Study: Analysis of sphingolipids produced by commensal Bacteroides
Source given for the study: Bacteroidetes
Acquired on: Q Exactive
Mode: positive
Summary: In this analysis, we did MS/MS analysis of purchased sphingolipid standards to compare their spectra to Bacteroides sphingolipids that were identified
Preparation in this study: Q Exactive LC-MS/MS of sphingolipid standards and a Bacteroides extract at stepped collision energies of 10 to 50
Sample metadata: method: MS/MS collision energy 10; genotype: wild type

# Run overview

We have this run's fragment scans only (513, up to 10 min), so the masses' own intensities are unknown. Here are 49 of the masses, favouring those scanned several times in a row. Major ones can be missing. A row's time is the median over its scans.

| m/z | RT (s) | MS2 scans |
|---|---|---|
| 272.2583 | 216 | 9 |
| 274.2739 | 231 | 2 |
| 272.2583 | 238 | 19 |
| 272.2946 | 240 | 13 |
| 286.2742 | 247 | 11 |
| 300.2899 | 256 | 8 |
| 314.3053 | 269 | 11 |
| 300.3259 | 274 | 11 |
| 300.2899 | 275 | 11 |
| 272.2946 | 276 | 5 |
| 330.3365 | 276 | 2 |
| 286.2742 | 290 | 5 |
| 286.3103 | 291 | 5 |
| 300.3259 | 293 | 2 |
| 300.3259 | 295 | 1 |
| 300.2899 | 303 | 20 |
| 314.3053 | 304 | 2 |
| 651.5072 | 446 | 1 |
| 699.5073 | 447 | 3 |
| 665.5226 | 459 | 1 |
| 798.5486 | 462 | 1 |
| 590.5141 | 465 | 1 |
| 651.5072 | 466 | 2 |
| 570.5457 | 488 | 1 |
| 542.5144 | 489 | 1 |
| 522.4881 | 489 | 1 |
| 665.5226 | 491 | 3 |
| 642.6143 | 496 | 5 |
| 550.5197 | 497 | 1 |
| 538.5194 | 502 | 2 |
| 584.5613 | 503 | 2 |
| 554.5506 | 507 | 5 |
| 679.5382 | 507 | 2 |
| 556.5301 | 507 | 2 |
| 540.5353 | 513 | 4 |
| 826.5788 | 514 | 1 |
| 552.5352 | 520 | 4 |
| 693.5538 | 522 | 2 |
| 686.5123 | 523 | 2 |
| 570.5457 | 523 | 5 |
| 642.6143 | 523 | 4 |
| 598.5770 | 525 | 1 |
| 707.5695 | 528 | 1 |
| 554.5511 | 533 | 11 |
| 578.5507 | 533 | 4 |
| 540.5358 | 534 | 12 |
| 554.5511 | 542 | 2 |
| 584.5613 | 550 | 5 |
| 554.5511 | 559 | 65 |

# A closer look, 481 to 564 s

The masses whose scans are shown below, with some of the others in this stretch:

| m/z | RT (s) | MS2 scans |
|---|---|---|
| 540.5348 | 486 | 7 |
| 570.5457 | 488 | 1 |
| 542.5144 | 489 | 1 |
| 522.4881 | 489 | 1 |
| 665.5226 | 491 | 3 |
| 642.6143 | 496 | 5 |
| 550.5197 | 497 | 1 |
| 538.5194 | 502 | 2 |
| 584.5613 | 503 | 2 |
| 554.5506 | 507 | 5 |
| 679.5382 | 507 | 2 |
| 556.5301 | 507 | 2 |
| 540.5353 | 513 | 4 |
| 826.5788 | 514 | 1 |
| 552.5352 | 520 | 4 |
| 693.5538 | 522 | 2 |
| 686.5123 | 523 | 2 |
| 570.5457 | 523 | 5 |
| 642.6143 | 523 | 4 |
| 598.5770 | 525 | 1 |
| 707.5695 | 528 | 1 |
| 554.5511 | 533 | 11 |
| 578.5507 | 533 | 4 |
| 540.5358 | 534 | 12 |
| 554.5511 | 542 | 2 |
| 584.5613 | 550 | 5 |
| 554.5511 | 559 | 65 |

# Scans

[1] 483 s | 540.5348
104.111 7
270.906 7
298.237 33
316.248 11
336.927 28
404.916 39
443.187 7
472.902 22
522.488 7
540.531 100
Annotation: Reads as inorganic or metal-containing ion. A better scan would help confirm this. (p = 0.77)

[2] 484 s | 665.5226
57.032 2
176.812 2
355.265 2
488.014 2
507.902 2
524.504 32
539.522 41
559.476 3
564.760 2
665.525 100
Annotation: The ion is C35H74N2O7P+. A better scan would help confirm this.

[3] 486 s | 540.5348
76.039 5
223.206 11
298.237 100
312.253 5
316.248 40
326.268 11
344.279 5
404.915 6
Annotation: Reads as inorganic or metal-containing ion. A better scan would help confirm this. (p = 0.71)

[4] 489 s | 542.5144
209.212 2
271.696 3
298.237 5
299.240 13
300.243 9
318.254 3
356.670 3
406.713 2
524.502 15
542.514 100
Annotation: Best ion formula, uncertain: C33H68NO4+.

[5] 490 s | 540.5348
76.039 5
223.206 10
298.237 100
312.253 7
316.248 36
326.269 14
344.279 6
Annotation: Reads as inorganic or metal-containing ion. A better scan would help confirm this. (p = 0.71)

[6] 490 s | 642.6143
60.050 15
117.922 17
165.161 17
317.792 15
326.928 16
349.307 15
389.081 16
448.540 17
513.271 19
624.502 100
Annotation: Reads as inorganic or metal-containing ion. (p = 0.65)

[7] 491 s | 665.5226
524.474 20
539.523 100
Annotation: The ion is C35H74N2O7P+. A better scan would help confirm this.

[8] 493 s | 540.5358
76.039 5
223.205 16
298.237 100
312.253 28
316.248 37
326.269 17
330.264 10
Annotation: Reads as inorganic or metal-containing ion. A better scan would help confirm this. (p = 0.78)

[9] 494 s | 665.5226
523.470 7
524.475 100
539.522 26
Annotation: The ion is C35H74N2O7P+. A better scan would help confirm this.

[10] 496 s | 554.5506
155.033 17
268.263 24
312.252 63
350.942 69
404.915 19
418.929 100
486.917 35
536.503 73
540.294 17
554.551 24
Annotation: Reads as inorganic or metal-containing ion. (p = 0.65)

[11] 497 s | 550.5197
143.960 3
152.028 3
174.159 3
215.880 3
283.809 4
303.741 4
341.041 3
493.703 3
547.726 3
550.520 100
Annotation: Reads as inorganic or metal-containing ion. (p = 0.65)

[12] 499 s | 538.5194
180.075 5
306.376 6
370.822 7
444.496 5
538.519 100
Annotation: The ion is C34H68NO3+. A better scan would help confirm this.

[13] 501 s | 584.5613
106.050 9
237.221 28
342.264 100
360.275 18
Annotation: The ion is C36H74NO4+. A better scan would help confirm this.

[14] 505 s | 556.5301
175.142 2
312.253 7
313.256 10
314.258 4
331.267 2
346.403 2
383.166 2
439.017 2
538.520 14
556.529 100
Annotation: Tentatively the lipid Cer 34:0;O3 (C34H69NO4, [M+H]+).

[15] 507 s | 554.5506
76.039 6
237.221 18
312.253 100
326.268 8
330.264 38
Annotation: The ion is C35H72NO3+. A better scan would help confirm this. Some main peaks are unassigned, so the spectrum may be mixed.

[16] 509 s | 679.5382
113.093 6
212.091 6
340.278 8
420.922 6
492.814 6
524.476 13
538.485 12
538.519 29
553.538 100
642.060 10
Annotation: Best ion formula, uncertain: C36H76N2O7P+.

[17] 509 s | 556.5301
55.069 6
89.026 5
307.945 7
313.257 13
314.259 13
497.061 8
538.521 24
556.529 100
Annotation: Best ion formula, uncertain: C34H70NO4+.

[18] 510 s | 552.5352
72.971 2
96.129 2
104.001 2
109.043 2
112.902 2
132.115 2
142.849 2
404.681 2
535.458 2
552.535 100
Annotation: The ion is C35H70NO3+. A better scan would help confirm this.

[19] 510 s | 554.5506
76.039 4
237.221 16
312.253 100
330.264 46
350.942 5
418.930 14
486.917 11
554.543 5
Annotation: The ion is C35H72NO3+. A better scan would help confirm this. Some main peaks are unassigned, so the spectrum may be mixed.

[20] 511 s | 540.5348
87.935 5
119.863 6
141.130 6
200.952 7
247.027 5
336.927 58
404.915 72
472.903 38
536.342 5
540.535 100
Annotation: Reads as inorganic or metal-containing ion. (p = 0.80)

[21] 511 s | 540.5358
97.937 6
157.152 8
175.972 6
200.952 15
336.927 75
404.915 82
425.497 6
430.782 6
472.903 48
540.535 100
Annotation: Reads as inorganic or metal-containing ion. (p = 0.80)

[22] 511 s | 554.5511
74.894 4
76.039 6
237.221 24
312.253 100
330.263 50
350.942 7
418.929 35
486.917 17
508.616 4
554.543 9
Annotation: The ion is C35H72NO3+. A better scan would help confirm this. Some main peaks are unassigned, so the spectrum may be mixed.

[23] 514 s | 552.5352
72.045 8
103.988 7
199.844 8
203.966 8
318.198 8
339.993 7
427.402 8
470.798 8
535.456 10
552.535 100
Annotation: The ion is C35H70NO3+. A better scan would help confirm this.

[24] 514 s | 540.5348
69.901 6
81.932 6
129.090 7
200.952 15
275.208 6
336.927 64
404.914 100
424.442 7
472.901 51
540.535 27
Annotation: Reads as inorganic or metal-containing ion. (p = 0.80)

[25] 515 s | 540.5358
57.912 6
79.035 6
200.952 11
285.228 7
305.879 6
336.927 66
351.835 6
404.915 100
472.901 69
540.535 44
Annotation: Reads as inorganic or metal-containing ion. (p = 0.80)

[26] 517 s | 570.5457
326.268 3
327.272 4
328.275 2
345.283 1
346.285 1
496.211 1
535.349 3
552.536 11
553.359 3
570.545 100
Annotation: Best ion formula, uncertain: C35H72NO4+.

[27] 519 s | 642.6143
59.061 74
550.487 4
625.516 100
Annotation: Reads as inorganic or metal-containing ion. (p = 0.65)

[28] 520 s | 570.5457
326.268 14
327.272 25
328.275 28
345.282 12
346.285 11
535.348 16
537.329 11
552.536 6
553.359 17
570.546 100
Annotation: The ion is C35H72NO4+. A better scan would help confirm this.

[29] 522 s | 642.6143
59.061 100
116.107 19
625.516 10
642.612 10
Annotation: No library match. Formula: undetermined. Fragments with one fitting formula: 116.107 C6H14NO+, 59.061 C2H7N2+.

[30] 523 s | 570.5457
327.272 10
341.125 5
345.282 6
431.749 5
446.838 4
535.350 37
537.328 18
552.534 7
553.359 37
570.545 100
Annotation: The ion is C35H72NO4+. A better scan would help confirm this.

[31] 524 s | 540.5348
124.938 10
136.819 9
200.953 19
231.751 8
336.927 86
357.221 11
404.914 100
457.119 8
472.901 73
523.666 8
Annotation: Reads as inorganic or metal-containing ion. (p = 0.80)

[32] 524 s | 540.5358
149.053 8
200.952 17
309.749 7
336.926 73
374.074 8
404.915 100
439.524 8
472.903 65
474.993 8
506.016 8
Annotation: Reads as inorganic or metal-containing ion. (p = 0.80)

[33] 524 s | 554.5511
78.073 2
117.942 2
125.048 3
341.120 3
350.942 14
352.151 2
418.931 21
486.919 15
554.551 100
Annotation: Reads as inorganic or metal-containing ion. (p = 0.80)

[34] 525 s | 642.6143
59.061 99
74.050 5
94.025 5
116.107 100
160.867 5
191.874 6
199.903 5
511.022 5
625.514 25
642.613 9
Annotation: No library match. Formula: undetermined. Fragments with one fitting formula: 116.107 C6H14NO+, 59.061 C2H7N2+.

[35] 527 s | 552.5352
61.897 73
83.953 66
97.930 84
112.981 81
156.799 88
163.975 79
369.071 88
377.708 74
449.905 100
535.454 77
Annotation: Reads as inorganic or metal-containing ion. (p = 0.65)

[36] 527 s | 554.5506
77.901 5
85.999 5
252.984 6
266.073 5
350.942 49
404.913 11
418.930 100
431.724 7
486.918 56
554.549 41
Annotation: Reads as inorganic or metal-containing ion. (p = 0.80)

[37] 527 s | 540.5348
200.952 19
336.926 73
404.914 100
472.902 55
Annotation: Reads as inorganic or metal-containing ion. (p = 0.80)

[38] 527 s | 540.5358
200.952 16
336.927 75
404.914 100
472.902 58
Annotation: Reads as inorganic or metal-containing ion. (p = 0.80)

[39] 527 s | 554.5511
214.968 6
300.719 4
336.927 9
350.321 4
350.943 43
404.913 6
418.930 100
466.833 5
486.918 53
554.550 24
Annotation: Reads as inorganic or metal-containing ion. (p = 0.80)

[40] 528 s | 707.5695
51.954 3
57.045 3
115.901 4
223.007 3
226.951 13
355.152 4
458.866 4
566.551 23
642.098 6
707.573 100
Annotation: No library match. Formula: undetermined. Precursor loses C2H8NO4P to 566.551. Fragments with one fitting formula: 57.045 C2H5N2+.

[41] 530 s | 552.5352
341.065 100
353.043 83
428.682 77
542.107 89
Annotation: Best ion formula, uncertain: C35H70NO3+.

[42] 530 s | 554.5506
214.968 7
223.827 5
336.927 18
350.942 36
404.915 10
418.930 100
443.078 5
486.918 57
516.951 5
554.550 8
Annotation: Reads as inorganic or metal-containing ion. (p = 0.80)

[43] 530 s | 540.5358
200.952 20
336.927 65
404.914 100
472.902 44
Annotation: Reads as inorganic or metal-containing ion. (p = 0.80)

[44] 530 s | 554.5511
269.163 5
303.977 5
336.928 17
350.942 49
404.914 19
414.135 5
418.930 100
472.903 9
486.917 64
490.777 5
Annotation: Reads as inorganic or metal-containing ion. (p = 0.80)

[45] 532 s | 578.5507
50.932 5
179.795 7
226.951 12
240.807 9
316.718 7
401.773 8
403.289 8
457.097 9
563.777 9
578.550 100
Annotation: Reads as inorganic or metal-containing ion. (p = 0.65)

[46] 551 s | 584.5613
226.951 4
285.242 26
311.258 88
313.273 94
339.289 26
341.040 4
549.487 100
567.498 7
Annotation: Best ion formula, uncertain: C36H74NO4+. (p = 0.58)

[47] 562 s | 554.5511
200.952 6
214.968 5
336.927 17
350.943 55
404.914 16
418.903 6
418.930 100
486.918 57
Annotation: Reads as inorganic or metal-containing ion. (p = 0.80)

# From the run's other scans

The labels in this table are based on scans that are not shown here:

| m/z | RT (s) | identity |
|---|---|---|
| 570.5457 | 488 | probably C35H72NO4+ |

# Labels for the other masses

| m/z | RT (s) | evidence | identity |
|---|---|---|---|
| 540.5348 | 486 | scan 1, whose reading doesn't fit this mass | unknown |
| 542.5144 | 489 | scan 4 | tentatively C33H68NO4+ |
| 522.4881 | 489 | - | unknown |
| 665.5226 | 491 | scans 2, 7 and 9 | probably C35H74N2O7P+ |
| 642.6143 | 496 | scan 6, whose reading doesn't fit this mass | unknown |
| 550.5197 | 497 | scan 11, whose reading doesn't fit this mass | unknown |
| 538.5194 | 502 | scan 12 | probably C34H68NO3+ |
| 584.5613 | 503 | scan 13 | probably C36H74NO4+ |
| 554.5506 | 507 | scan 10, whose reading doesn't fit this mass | unknown |
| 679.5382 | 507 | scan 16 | tentatively C36H76N2O7P+ |
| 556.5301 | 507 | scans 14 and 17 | tentatively Cer 34:0;O3, C34H69NO4 [M+H]+ |
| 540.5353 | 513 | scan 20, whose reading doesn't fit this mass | unknown |
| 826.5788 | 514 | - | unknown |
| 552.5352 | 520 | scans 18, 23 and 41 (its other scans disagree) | probably C35H70NO3+ |
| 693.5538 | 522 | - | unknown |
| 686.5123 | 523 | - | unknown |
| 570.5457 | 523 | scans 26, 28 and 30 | tentatively C35H72NO4+ |
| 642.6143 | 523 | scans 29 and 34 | unknown |
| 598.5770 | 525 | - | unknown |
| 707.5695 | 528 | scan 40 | unknown |
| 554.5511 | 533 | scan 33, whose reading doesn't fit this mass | unknown |
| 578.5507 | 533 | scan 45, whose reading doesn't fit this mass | unknown |
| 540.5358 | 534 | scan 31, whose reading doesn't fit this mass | unknown |
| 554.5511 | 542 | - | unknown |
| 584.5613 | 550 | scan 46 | tentatively C36H74NO4+ |
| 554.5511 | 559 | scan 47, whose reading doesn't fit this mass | unknown |